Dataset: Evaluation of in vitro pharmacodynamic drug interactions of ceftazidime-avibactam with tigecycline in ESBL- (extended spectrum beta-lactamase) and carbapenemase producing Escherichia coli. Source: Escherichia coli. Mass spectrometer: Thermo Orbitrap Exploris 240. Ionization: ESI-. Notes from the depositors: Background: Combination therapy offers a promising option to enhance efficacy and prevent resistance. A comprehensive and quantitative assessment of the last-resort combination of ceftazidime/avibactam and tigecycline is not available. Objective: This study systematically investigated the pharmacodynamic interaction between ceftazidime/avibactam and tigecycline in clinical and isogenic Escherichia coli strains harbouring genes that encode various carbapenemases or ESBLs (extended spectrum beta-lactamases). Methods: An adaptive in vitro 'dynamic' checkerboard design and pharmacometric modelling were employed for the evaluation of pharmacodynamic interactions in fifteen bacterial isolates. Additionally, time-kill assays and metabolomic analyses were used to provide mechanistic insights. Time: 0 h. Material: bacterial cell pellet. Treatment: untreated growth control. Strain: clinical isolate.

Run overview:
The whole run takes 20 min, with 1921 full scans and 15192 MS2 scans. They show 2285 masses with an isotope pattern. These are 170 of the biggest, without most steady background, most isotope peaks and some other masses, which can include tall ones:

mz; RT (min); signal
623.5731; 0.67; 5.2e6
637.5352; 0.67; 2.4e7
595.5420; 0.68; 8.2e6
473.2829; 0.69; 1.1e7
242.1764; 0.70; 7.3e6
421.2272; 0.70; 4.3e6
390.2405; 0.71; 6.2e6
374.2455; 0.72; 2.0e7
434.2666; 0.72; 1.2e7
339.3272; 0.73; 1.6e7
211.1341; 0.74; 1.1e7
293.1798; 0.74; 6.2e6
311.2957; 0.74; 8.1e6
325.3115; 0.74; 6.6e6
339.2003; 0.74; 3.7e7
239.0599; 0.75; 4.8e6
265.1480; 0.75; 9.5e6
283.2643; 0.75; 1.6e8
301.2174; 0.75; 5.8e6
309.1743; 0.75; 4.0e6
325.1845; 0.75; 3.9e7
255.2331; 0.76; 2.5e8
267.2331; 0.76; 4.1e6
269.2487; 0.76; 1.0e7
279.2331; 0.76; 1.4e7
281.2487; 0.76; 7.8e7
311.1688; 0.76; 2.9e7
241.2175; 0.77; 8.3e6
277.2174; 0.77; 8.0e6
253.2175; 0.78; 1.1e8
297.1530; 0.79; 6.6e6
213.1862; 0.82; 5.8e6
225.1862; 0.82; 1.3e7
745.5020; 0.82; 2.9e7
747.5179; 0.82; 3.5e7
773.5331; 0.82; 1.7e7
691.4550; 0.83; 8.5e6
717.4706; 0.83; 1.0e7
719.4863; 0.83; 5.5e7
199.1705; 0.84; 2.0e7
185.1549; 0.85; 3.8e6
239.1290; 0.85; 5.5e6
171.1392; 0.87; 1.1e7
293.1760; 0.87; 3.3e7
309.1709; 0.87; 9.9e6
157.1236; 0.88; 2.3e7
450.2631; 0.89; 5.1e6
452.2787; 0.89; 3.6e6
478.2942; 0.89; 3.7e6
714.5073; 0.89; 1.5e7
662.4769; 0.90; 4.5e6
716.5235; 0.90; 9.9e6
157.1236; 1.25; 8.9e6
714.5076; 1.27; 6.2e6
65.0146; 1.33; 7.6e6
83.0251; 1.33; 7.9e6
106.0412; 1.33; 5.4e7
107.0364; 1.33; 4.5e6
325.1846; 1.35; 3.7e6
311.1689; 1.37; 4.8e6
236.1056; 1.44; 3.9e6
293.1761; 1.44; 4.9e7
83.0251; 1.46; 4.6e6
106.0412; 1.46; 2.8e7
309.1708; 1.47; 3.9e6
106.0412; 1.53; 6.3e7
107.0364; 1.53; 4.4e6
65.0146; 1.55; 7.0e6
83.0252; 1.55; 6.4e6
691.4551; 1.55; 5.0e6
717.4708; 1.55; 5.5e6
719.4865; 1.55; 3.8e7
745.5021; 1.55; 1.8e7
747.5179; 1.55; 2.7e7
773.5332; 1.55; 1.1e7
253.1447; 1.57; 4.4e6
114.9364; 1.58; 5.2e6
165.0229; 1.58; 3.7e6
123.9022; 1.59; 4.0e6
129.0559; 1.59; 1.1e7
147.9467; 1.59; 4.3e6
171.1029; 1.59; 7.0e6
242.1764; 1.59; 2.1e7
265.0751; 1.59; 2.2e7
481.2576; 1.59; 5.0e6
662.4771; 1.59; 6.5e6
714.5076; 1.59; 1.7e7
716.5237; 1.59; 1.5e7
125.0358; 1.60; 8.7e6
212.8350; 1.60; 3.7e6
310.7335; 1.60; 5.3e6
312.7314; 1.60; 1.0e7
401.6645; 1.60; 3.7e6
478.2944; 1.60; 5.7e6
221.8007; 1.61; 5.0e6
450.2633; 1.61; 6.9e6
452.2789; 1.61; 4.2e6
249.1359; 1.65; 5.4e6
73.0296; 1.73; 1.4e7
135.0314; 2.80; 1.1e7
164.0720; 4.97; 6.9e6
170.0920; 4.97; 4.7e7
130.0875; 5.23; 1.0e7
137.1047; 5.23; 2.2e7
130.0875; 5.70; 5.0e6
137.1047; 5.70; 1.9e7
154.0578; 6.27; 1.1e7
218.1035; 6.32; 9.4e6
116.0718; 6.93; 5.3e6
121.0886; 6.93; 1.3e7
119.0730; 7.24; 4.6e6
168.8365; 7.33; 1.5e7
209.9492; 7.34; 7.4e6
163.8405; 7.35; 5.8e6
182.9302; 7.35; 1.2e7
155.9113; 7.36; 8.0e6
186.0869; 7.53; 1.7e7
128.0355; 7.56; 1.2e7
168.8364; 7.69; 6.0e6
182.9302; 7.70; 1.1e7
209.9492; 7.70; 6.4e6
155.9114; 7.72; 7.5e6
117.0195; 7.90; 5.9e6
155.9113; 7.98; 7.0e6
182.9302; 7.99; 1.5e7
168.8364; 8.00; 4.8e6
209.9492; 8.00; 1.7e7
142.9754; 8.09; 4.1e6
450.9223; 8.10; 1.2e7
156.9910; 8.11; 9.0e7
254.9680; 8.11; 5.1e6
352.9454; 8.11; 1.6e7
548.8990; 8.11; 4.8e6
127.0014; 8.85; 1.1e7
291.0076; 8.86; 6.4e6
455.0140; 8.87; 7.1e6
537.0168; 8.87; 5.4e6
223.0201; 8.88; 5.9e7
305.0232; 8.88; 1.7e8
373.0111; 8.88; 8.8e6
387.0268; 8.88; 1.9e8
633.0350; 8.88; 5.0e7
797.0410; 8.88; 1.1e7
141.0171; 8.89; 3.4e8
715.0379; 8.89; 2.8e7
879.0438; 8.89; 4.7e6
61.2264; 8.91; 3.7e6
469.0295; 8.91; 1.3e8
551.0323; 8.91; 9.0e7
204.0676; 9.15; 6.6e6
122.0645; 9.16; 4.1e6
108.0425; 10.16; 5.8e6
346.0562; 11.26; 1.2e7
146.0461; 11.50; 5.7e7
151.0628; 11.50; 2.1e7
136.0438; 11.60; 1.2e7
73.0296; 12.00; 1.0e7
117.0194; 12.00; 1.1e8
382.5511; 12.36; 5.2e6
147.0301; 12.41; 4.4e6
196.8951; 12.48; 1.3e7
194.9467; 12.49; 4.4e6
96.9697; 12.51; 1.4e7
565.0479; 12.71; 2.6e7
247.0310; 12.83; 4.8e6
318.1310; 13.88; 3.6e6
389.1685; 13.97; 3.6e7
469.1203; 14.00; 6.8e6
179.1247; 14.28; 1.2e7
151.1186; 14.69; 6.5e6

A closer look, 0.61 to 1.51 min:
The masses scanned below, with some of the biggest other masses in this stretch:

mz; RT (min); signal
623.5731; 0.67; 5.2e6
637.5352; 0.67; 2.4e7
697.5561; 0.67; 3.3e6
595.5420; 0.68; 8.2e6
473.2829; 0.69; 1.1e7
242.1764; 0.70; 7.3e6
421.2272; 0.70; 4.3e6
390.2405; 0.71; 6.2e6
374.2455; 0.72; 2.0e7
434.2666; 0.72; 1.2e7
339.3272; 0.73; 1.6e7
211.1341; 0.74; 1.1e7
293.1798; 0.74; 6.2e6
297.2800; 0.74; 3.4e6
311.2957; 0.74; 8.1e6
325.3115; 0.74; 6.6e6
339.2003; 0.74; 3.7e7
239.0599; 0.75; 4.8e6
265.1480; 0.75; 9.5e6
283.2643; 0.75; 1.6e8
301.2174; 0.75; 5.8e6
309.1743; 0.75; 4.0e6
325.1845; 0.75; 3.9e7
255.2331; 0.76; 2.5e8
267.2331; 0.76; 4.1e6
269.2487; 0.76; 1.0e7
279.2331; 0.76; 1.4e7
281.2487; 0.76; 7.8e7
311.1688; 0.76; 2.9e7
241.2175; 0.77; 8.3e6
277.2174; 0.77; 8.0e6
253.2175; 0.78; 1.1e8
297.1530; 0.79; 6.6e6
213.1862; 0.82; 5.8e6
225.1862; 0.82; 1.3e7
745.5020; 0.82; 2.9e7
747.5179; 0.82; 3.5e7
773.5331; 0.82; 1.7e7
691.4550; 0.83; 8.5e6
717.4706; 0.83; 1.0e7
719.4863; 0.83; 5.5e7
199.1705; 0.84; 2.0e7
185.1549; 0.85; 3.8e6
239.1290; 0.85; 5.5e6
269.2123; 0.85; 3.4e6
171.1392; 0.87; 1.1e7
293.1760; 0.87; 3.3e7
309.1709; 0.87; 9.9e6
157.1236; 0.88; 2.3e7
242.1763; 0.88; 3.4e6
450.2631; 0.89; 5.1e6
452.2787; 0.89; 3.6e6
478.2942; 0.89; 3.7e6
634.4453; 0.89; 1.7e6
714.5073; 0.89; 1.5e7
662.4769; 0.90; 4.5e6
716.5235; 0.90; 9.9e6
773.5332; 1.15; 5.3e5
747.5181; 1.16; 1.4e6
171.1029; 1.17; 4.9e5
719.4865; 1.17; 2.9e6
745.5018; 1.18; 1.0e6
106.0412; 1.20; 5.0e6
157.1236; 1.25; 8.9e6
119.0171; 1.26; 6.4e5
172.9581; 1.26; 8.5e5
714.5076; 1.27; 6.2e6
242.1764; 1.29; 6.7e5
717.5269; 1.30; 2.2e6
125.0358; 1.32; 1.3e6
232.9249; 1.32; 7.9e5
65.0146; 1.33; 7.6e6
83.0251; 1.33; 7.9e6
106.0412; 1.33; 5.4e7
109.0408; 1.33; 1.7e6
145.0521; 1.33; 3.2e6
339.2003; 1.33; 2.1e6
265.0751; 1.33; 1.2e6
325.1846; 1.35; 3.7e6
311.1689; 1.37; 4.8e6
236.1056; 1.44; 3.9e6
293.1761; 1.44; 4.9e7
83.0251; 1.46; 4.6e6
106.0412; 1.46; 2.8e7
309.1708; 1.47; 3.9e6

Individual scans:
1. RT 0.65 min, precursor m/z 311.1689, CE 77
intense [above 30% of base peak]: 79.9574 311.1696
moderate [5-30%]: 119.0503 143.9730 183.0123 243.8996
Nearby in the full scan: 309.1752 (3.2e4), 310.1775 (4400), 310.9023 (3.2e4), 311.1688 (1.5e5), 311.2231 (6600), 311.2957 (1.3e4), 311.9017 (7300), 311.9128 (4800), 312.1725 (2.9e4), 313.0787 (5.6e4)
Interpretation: Likely formula C17H28O3S ([M-H]-, ion C17H27O3S-). Confidence 0.94. Likely class: Benzene and substituted derivatives.
Candidates for C17H28O3S [M-H]-, with the chance of each:
C11-LAS, CCCCCCC(CCCC)c1ccc(S(=O)(=O)O)cc1: 27%
4-undecan-3-ylbenzenesulfonic acid, CCCCCCCCC(CC)c1ccc(S(=O)(=O)O)cc1: 7%
4-undecan-2-ylbenzenesulfonic acid, CCCCCCCCCC(C)c1ccc(S(=O)(=O)O)cc1: 3%
not listed: 63%
Peak formulas, by exact mass:
m/z 119.0503 C8H7O- (loss of C9H20O2S)
m/z 183.0123 C8H7O3S- (loss of C9H20)
m/z 311.1696 precursor

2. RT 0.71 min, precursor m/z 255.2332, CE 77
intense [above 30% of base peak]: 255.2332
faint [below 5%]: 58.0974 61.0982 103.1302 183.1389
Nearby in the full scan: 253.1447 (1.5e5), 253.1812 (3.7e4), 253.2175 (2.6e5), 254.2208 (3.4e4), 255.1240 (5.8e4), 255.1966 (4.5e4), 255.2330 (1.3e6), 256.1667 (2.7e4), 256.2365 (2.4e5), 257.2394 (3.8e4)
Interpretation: Tentative composition C16H31O2-. A better scan would help confirm this.

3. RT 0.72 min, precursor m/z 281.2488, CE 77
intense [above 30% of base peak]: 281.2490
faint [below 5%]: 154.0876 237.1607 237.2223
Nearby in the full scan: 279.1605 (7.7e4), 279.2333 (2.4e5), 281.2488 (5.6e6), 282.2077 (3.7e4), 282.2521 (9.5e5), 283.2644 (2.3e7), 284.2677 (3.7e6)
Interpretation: Tentative composition C18H33O2-. Possibly formed in the source.

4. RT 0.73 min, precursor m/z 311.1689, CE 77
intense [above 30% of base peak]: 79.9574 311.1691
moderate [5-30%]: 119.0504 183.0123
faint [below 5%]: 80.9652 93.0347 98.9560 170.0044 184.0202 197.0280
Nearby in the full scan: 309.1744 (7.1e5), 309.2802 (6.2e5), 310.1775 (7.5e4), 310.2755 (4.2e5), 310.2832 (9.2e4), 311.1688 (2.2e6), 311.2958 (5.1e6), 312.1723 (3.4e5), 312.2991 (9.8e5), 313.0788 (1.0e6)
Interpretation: Likely formula C17H28O3S ([M-H]-, ion C17H27O3S-). Confidence 1.00.
Candidates for C17H28O3S [M-H]-, with the chance of each:
4-undecan-3-ylbenzenesulfonic acid, CCCCCCCCC(CC)c1ccc(S(=O)(=O)O)cc1: 14%
4-undecan-2-ylbenzenesulfonic acid, CCCCCCCCCC(C)c1ccc(S(=O)(=O)O)cc1: 8%
not listed: 78%
Peak formulas, by exact mass:
m/z 119.0504 C8H7O- (loss of C9H20O2S)
m/z 183.0123 C8H7O3S- (loss of C9H20)
m/z 311.1691 precursor

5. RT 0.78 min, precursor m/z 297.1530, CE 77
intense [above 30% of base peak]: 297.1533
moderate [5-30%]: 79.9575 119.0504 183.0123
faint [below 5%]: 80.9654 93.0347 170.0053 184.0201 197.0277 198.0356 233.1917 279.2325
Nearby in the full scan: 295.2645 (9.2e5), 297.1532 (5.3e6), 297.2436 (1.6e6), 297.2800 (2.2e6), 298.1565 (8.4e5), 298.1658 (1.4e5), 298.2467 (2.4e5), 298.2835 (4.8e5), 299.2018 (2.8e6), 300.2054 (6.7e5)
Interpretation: Ion formula C16H25O3S-; adduct and structure open. Possibly formed in the source. Confidence 1.00.
Peak formulas, by exact mass:
m/z 93.0347 C6H5O-
m/z 119.0504 C8H7O- (loss of C8H18O2S)
m/z 183.0123 C8H7O3S- (loss of C8H18)
m/z 184.0201 C8H8O3S-•
m/z 297.1533 precursor

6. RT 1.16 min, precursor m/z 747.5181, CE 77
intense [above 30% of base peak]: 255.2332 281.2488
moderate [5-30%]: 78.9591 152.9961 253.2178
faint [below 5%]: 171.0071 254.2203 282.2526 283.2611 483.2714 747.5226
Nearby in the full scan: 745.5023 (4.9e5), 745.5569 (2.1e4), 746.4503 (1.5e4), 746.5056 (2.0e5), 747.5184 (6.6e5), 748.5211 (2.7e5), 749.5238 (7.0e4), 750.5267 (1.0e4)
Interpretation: PG 16:0_18:1, C40H77O10P, [M-H]-; phosphatidylglycerol (or its isomer BMP) by its class-specific fragments.
Peak formulas, by exact mass:
m/z 78.9591 O3P-
m/z 152.9961 C3H6O5P-
m/z 253.2178 C16H29O2-
m/z 255.2332 C16H31O2-
m/z 281.2488 C18H33O2-
m/z 747.5226 precursor

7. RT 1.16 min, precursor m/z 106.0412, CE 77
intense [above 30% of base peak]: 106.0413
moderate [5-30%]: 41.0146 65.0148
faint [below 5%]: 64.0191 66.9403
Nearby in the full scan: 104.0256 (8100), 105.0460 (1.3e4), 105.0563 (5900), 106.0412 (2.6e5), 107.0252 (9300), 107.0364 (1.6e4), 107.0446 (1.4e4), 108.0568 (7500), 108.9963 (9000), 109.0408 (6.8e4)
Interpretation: Likely formula C5H5N3 ([M-H]-, ion C5H4N3-). Confidence 0.90.
Candidates for C5H5N3 [M-H]-, with the chance of each:
5-ethynyl-1H-imidazol-2-amine, C#Cc1cnc(N)[nH]1: 11%
CC(CC#N)=NC#N (in silico): 4%
not listed: 85%
Peak formulas, by exact mass:
m/z 64.0191 C4H2N- (loss of CH2N2)
m/z 65.0148 C3HN2- (loss of C2H3N)
m/z 106.0413 precursor

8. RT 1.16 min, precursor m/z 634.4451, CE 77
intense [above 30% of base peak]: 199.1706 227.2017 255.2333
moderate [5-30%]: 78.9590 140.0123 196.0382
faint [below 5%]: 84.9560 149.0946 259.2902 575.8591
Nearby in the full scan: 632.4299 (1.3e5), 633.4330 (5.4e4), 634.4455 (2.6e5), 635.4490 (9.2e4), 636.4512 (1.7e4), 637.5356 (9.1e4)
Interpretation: [M-H]- of PE 28:0, C33H66NO8P (rule-based lipid annotation).
Peak formulas, by exact mass:
m/z 78.9590 O3P-
m/z 140.0123 C2H7NO4P-
m/z 196.0382 C5H11NO5P-
m/z 199.1706 C12H23O2-
m/z 227.2017 C14H27O2-
m/z 255.2333 C16H31O2-

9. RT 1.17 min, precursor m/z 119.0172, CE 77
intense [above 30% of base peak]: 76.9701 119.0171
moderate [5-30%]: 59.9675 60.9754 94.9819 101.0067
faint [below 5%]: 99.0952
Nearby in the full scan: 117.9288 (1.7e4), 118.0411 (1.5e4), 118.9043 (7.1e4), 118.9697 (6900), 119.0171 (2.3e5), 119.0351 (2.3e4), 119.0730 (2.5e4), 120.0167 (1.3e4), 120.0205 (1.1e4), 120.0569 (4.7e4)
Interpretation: Tentative composition C4H7O2S-. Confidence 0.51.
Peak formulas, by exact mass:
m/z 60.9754 CHOS- (loss of C3H6O)
m/z 76.9701 CHO2S- (loss of C3H6)
m/z 101.0067 C4H5OS- (loss of H2O)
m/z 119.0171 precursor

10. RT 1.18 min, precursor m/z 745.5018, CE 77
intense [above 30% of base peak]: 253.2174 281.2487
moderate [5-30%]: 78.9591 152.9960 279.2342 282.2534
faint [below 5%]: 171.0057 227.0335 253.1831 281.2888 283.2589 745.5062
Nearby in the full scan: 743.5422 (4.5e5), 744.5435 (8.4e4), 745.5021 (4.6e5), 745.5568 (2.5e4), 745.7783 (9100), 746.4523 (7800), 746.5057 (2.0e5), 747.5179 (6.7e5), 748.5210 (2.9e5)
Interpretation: Lipid: PG 16:1_18:1 (C40H75O10P, [M-H]-). Chain lengths come from the fragments; sn-positions and double-bond positions are open.
Peak formulas, by exact mass:
m/z 78.9591 O3P-
m/z 152.9960 C3H6O5P-
m/z 253.2174 C16H29O2-
m/z 279.2342 C18H31O2-
m/z 281.2487 C18H33O2-
m/z 745.5062 precursor

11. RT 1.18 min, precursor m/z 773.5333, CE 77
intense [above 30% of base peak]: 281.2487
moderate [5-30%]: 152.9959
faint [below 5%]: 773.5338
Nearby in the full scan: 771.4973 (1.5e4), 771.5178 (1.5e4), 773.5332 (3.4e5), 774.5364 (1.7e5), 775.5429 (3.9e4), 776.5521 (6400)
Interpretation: Fragments are those of a phosphatidylglycerol (or its isomer BMP). Mass fits PG 18:1_18:1, C42H79O10P, as [M-H]-. Double-bond positions are not determined.
Peak formulas, by exact mass:
m/z 152.9959 C3H6O5P-
m/z 281.2487 C18H33O2-
m/z 773.5338 precursor

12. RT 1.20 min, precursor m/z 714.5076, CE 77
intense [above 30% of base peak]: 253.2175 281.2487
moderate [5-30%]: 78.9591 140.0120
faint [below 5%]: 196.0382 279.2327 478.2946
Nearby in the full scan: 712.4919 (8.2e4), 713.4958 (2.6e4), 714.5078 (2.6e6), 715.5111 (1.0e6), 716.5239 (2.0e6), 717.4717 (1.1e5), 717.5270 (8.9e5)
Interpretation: Fragments are those of a phosphatidylethanolamine. Mass fits PE 16:1_18:1, C39H74NO8P, as [M-H]-.
Peak formulas, by exact mass:
m/z 78.9591 O3P-
m/z 140.0120 C2H7NO4P-
m/z 253.2175 C16H29O2-
m/z 281.2487 C18H33O2-

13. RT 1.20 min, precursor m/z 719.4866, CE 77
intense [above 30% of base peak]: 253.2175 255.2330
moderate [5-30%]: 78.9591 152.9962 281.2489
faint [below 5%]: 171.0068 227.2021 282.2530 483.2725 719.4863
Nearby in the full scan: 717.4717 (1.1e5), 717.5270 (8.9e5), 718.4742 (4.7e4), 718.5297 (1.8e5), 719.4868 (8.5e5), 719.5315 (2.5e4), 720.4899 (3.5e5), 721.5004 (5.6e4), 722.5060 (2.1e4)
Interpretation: Lipid: PG 16:0_16:1 (C38H73O10P, [M-H]-).
Peak formulas, by exact mass:
m/z 78.9591 O3P-
m/z 152.9962 C3H6O5P-
m/z 253.2175 C16H29O2-
m/z 255.2330 C16H31O2-
m/z 281.2489 C18H33O2-
m/z 719.4863 precursor

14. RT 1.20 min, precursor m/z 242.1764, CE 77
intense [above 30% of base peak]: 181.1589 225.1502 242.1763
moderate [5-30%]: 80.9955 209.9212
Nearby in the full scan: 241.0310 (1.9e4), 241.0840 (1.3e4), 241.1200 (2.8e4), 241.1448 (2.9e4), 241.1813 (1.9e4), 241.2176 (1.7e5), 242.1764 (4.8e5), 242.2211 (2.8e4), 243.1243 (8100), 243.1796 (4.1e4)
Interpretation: Ion formula C13H24NO3-; adduct and structure open. Confidence 0.97.
Candidates for C13H25NO3 [M-H]-, with the chance of each:
Val-C8:0, CCCCCCCC(=O)NC(C(=O)O)C(C)C: 6%
2-amino-4-oxotridecanoic acid, CCCCCCCCCC(=O)CC(N)C(=O)O: 3%
2-amino-8-oxotridecanoic acid, CCCCCC(=O)CCCCCC(N)C(=O)O: 3%
not listed: 88%
Peak formulas, by exact mass:
m/z 225.1502 C13H21O3- (loss of NH3)
m/z 242.1763 precursor

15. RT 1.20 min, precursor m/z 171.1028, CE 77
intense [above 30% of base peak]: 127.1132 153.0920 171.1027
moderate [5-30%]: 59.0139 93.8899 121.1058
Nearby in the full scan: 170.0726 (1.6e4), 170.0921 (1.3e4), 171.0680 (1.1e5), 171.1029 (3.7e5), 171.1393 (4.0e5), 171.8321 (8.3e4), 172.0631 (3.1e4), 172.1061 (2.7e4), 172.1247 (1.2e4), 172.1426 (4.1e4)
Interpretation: Ion formula C9H15O3-; adduct and structure open. Confidence 0.99.
Peak formulas, by exact mass:
m/z 59.0139 C2H3O2- (loss of C7H12O)
m/z 127.1132 C8H15O- (loss of CO2)
m/z 153.0920 C9H13O2- (loss of H2O)
m/z 171.1027 precursor

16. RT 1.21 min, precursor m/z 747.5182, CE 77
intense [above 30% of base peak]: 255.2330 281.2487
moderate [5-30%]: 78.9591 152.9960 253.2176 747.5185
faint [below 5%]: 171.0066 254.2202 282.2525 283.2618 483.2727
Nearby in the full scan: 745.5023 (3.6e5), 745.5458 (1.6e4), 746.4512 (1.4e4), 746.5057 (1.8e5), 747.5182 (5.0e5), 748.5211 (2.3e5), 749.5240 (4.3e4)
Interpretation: Fragments are those of a phosphatidylglycerol (or its isomer BMP). Mass fits PG 16:0_18:1, C40H77O10P, as [M-H]-.
Peak formulas, by exact mass:
m/z 78.9591 O3P-
m/z 152.9960 C3H6O5P-
m/z 171.0066 C3H8O6P-
m/z 253.2176 C16H29O2-
m/z 255.2330 C16H31O2-
m/z 281.2487 C18H33O2-
m/z 747.5185 precursor

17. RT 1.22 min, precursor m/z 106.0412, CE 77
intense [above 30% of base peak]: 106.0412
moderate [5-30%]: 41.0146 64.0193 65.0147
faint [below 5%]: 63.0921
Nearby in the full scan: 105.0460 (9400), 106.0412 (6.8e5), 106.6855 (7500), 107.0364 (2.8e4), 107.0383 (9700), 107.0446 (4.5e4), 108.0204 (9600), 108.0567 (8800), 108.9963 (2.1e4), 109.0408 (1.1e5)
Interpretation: Likely formula C5H5N3 ([M-H]-, ion C5H4N3-). Confidence 0.90.
Candidates for C5H5N3 [M-H]-, with the chance of each:
5-ethynyl-1H-imidazol-2-amine, C#Cc1cnc(N)[nH]1: 11%
CC(CC#N)=NC#N (in silico): 4%
not listed: 85%
Peak formulas, by exact mass:
m/z 64.0193 C4H2N- (loss of CH2N2)
m/z 65.0147 C3HN2- (loss of C2H3N)
m/z 106.0412 precursor

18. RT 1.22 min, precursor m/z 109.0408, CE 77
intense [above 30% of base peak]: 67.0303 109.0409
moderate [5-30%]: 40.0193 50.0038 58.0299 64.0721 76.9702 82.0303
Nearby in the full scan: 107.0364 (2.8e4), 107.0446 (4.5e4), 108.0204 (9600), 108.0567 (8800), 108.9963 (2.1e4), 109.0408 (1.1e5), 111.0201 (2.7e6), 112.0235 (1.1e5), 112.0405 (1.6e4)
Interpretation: Likely formula C5H6N2O ([M-H]-, ion C5H5N2O-). Confidence 0.99.
Candidates for C5H6N2O [M-H]-, with the chance of each:
N-[(Z)-2-cyanoethenyl]acetamide, CC(=O)NC=CC#N: 36%
N-(1-cyanoethenyl)acetamide, C=C(C#N)NC(C)=O: 12%
1-Acetylimidazole, CC(=O)n1ccnc1: 4%
not listed: 48%
Peak formulas, by exact mass:
m/z 40.0193 C2H2N- (loss of C3H3NO)
m/z 50.0038 C3N- (loss of C2H5NO)
m/z 67.0303 C3H3N2- (loss of C2H2O)
m/z 82.0303 C4H4NO- (loss of HCN)
m/z 109.0409 precursor

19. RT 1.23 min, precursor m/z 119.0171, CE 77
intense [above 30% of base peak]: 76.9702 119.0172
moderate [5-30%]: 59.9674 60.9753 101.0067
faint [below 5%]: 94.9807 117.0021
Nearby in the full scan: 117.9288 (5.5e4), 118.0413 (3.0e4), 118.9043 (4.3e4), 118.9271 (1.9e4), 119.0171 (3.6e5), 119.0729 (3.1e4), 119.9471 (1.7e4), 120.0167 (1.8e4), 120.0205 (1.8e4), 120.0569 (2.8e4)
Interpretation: Tentative composition C4H7O2S-. Confidence 0.51.
Peak formulas, by exact mass:
m/z 60.9753 CHOS- (loss of C3H6O)
m/z 76.9702 CHO2S- (loss of C3H6)
m/z 101.0067 C4H5OS- (loss of H2O)
m/z 119.0172 precursor

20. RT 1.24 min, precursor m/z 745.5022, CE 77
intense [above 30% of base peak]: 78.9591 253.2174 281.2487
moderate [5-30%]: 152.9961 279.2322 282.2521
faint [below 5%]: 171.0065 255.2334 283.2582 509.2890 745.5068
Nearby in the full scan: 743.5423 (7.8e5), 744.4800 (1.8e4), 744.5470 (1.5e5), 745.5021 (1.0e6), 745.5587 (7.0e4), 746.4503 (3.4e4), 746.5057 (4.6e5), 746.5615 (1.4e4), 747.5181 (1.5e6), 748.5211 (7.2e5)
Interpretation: Level 3: PG 16:1_18:1 | C40H75O10P | [M-H]-. Chain lengths come from the fragments; sn-positions and double-bond positions are open.
Peak formulas, by exact mass:
m/z 78.9591 O3P-
m/z 152.9961 C3H6O5P-
m/z 253.2174 C16H29O2-
m/z 281.2487 C18H33O2-
m/z 745.5068 precursor

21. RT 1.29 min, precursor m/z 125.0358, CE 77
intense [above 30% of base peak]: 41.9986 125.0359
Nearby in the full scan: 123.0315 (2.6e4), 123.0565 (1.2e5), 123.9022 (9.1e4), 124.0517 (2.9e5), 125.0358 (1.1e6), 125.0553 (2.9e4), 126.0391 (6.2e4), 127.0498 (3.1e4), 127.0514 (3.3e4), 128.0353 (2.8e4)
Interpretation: Ion formula C5H5N2O2-; adduct and structure open. Confidence 0.99.
Candidates for C5H6N2O2 [M-H]-, with the chance of each:
Thymine, Cc1cnc(O)nc1O: 16%
not listed: 84%
Peak formulas, by exact mass:
m/z 41.9986 CNO- (loss of C4H5NO)
m/z 125.0359 precursor

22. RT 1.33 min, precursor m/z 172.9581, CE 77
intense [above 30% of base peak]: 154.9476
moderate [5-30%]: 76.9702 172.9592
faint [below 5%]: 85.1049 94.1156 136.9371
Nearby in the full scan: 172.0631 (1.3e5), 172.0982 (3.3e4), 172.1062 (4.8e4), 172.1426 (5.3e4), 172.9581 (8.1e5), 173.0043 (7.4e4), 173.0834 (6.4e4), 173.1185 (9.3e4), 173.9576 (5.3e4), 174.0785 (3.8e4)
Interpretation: Tentative composition C2H5O5S2-. A better scan would help confirm this. Confidence 0.74.
Peak formulas, by exact mass:
m/z 76.9702 CHO2S- (loss of CH4O3S)
m/z 136.9371 C2HO3S2- (loss of 2 H2O)
m/z 154.9476 C2H3O4S2- (loss of H2O)
m/z 172.9592 precursor

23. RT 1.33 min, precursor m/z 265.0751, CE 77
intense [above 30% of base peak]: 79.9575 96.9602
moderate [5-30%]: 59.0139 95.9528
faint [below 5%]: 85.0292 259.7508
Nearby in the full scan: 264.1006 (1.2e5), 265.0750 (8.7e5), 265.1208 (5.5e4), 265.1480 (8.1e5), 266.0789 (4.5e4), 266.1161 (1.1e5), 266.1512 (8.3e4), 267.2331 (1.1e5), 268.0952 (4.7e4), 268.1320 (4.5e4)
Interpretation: Tentative composition C10H17O6S-. Confidence 0.72.
Peak formulas, by exact mass:
m/z 59.0139 C2H3O2-
m/z 96.9602 HO4S- (loss of C10H16O2)

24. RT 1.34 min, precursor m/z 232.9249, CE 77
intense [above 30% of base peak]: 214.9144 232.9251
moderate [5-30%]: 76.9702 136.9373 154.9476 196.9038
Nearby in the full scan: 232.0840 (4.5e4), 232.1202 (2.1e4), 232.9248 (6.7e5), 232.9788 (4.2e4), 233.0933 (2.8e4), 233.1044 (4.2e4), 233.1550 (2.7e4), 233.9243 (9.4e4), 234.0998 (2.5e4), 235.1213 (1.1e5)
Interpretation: Reads as inorganic or metal-containing ion. Confidence 0.80.

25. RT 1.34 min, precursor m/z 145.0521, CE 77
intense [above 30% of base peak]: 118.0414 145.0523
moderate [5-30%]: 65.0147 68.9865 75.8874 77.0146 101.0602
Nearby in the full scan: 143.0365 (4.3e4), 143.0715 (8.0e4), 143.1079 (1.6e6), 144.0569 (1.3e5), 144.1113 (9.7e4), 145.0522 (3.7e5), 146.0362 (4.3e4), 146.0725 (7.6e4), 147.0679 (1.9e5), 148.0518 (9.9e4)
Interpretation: Likely formula C7H6N4 ([M-H]-, ion C7H5N4-). A better scan would help confirm this. Confidence 0.92.
Peak formulas, by exact mass:
m/z 65.0147 C3HN2- (loss of C4H4N2)
m/z 77.0146 C4HN2- (loss of C3H4N2)
m/z 118.0414 C6H4N3- (loss of HCN)
m/z 145.0523 precursor

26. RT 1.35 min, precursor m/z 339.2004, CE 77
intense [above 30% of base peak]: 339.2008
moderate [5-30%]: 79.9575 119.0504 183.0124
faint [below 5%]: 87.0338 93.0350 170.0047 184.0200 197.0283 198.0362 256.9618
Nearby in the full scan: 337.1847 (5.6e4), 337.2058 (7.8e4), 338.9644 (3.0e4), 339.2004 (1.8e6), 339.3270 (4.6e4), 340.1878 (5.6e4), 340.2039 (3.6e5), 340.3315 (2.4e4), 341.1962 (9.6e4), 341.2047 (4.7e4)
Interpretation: Probably not a sample metabolite as such: calcium adduct ion, CaC13H35N2O3S-. Confidence 0.50.

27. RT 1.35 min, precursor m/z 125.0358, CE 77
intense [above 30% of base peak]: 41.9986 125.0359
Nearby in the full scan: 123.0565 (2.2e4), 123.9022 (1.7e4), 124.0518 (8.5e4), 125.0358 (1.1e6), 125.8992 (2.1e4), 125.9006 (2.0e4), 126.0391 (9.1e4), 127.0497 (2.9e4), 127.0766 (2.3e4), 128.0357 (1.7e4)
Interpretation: Likely formula C5H6N2O2 ([M-H]-, ion C5H5N2O2-). Confidence 0.71.
Candidates for C5H6N2O2 [M-H]-, with the chance of each:
Thymine, Cc1cnc(O)nc1O: 48%
6-methyl-1H-pyrimidine-2,4-dione, Cc1cc(=O)[nH]c(=O)[nH]1: 5%
2-methylimidazole-2-carboxylic acid, CC1(C(=O)O)N=CC=N1: 4%
not listed: 43%
Peak formulas, by exact mass:
m/z 41.9986 CNO- (loss of C4H5NO)
m/z 125.0359 precursor

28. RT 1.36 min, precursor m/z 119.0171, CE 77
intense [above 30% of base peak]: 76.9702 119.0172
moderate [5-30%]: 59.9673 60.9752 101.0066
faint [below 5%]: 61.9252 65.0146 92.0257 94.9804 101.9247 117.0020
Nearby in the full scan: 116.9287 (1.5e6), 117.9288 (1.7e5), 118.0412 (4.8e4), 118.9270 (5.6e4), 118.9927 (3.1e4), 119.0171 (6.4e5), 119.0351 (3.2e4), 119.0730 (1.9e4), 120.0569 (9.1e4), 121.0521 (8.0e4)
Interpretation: Tentative composition C4H7O2S-. Confidence 0.51. Likely class: Sulfonyls.
Peak formulas, by exact mass:
m/z 60.9752 CHOS- (loss of C3H6O)
m/z 76.9702 CHO2S- (loss of C3H6)
m/z 101.0066 C4H5OS- (loss of H2O)
m/z 119.0172 precursor

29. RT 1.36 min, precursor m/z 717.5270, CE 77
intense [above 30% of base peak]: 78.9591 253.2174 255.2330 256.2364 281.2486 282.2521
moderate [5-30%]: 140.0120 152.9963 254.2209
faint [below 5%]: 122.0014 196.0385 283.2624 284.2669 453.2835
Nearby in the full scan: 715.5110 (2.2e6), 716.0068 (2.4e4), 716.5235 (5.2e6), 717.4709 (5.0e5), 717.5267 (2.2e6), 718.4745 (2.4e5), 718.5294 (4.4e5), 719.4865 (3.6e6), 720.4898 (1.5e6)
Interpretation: Likely the lipid PE 34:1 (C39H76NO8P, [M-H]-). What was isolated is the M+1 isotope of that ion. Confidence 0.79.

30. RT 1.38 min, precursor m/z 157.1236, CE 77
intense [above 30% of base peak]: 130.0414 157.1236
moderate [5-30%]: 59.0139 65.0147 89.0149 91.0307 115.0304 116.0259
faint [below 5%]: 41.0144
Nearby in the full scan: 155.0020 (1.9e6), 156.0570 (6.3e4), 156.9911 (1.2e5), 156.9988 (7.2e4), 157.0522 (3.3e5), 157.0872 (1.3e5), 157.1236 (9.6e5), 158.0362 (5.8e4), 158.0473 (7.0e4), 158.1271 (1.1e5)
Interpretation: Likely formula C9H18O2 ([M-H]-, ion C9H17O2-).

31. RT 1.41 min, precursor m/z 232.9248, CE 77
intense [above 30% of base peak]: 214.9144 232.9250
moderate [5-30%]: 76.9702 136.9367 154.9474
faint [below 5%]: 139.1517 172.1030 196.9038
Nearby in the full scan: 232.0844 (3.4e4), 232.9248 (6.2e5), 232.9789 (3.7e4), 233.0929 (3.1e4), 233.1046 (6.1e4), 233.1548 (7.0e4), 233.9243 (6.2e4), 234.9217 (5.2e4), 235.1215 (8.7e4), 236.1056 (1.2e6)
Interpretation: Reads as inorganic or metal-containing ion. Confidence 0.80.

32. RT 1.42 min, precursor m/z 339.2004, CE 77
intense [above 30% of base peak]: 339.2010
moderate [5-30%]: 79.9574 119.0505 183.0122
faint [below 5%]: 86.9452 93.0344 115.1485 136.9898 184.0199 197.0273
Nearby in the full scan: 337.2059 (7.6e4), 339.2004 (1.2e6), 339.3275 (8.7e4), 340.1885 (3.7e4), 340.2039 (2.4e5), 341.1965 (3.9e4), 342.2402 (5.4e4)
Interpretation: Probably not a sample metabolite as such: calcium adduct ion, CaC13H35N2O3S-. Confidence 0.50.

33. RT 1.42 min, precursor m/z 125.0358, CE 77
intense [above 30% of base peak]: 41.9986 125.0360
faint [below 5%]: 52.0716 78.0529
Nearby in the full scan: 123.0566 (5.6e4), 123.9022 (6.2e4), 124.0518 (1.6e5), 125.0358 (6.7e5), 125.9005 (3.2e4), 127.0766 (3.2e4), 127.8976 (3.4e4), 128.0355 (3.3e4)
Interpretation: Likely formula C5H6N2O2 ([M-H]-, ion C5H5N2O2-). Confidence 0.71.
Candidates for C5H6N2O2 [M-H]-, with the chance of each:
Thymine, Cc1cnc(O)nc1O: 48%
6-methyl-1H-pyrimidine-2,4-dione, Cc1cc(=O)[nH]c(=O)[nH]1: 6%
2-methylimidazole-2-carboxylic acid, CC1(C(=O)O)N=CC=N1: 4%
not listed: 42%
Peak formulas, by exact mass:
m/z 41.9986 CNO- (loss of C4H5NO)
m/z 125.0360 precursor

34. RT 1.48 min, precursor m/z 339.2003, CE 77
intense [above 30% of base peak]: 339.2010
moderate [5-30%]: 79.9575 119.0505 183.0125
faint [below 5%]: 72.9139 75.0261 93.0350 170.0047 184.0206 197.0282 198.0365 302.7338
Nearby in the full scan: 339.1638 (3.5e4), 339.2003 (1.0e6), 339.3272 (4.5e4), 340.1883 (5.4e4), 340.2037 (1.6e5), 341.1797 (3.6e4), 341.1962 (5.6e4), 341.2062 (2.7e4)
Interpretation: Probably not a sample metabolite as such: calcium adduct ion, CaC13H35N2O3S-. Confidence 0.50.

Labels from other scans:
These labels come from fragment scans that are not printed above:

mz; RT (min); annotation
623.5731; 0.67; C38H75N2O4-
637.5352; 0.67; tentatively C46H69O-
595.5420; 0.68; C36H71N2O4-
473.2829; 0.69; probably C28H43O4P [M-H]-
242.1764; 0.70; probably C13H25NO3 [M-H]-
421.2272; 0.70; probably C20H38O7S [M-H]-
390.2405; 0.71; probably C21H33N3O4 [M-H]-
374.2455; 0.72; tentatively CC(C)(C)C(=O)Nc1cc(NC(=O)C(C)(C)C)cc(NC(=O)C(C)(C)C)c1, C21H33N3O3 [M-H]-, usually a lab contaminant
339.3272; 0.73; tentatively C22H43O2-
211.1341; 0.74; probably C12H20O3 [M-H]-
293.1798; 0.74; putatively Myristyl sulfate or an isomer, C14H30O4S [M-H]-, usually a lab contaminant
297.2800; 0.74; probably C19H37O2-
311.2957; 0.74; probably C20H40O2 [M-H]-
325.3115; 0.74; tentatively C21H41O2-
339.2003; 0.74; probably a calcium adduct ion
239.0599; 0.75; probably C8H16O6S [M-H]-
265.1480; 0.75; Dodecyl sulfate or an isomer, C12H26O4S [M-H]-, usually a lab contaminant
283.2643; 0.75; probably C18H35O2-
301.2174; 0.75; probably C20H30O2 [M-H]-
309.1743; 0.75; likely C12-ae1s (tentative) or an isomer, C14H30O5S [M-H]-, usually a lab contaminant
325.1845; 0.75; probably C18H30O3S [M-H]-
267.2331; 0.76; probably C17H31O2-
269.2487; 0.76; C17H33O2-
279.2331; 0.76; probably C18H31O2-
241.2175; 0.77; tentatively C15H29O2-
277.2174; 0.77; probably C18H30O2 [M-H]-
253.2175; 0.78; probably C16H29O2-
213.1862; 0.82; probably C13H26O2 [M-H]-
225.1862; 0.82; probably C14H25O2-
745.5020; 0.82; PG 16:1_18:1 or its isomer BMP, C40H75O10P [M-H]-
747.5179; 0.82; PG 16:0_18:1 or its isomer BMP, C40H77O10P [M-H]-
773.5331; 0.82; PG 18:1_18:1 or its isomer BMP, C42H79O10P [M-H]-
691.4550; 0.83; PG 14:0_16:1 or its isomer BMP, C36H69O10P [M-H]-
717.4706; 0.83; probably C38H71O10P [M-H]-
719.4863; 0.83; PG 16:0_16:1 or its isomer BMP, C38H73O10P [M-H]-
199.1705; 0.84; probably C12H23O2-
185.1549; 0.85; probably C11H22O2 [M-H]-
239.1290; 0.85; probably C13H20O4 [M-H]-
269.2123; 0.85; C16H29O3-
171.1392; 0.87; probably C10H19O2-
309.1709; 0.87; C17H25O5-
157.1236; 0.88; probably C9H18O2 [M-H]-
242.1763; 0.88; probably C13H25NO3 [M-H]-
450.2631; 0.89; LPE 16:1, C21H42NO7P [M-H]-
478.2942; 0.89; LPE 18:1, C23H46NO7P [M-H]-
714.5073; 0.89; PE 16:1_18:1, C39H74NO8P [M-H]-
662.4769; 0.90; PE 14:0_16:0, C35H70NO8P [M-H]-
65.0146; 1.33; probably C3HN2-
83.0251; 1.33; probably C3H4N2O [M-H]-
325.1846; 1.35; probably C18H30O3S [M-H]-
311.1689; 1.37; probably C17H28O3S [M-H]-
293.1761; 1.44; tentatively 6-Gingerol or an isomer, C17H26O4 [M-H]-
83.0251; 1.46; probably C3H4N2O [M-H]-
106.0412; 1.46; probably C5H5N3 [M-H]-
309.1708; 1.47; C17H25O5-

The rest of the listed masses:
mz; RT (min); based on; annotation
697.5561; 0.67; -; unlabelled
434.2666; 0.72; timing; probably [M+CH3COO]- of the molecule that gives 374.2455 (C21H33N3O3), usually a lab contaminant
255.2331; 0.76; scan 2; tentatively C16H31O2-
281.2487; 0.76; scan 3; tentatively C18H33O2-
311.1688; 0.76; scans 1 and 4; probably C17H28O3S [M-H]-
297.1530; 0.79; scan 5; C16H25O3S-
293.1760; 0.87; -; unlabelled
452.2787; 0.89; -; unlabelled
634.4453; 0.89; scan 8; PE 28:0, C33H66NO8P [M-H]-
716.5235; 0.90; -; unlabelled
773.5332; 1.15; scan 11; PG 18:1_18:1 or its isomer BMP, C42H79O10P [M-H]-
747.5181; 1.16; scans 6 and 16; PG 16:0_18:1 or its isomer BMP, C40H77O10P [M-H]-
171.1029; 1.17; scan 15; C9H15O3-
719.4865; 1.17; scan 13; PG 16:0_16:1 or its isomer BMP, C38H73O10P [M-H]-
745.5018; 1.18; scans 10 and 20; PG 16:1_18:1 or its isomer BMP, C40H75O10P [M-H]-
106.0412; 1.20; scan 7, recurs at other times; probably C5H5N3 [M-H]- (perhaps background, or a peak's tail)
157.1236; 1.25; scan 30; probably C9H18O2 [M-H]-
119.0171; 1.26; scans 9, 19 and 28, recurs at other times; tentatively C4H7O2S- (perhaps background, or a peak's tail)
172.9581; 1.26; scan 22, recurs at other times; tentatively C2H5O5S2- (perhaps background, or a peak's tail)
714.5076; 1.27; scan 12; PE 16:1_18:1, C39H74NO8P [M-H]-
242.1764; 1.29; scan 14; C13H24NO3-
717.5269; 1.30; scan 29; perhaps an isotope peak of C39H75NO8P-
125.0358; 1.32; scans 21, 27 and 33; probably C5H6N2O2 [M-H]-
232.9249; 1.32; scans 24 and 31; probably an inorganic or metal-containing ion
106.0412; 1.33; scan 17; probably C5H5N3 [M-H]-
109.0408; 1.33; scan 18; probably C5H6N2O [M-H]-
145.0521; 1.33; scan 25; probably C7H6N4 [M-H]-
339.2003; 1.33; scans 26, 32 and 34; probably a calcium adduct ion
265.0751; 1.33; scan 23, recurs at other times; tentatively C10H17O6S- (perhaps background, or a peak's tail)
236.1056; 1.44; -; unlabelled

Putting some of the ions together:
- At 0.72 min, 2 masses probably come from one molecule, tentatively CC(C)(C)C(=O)Nc1cc(NC(=O)C(C)(C)C)cc(NC(=O)C(C)(C)C)c1 (C21H33N3O3), usually a lab contaminant: 374.2455 [M-H]- and 434.2666 [M+CH3COO]-.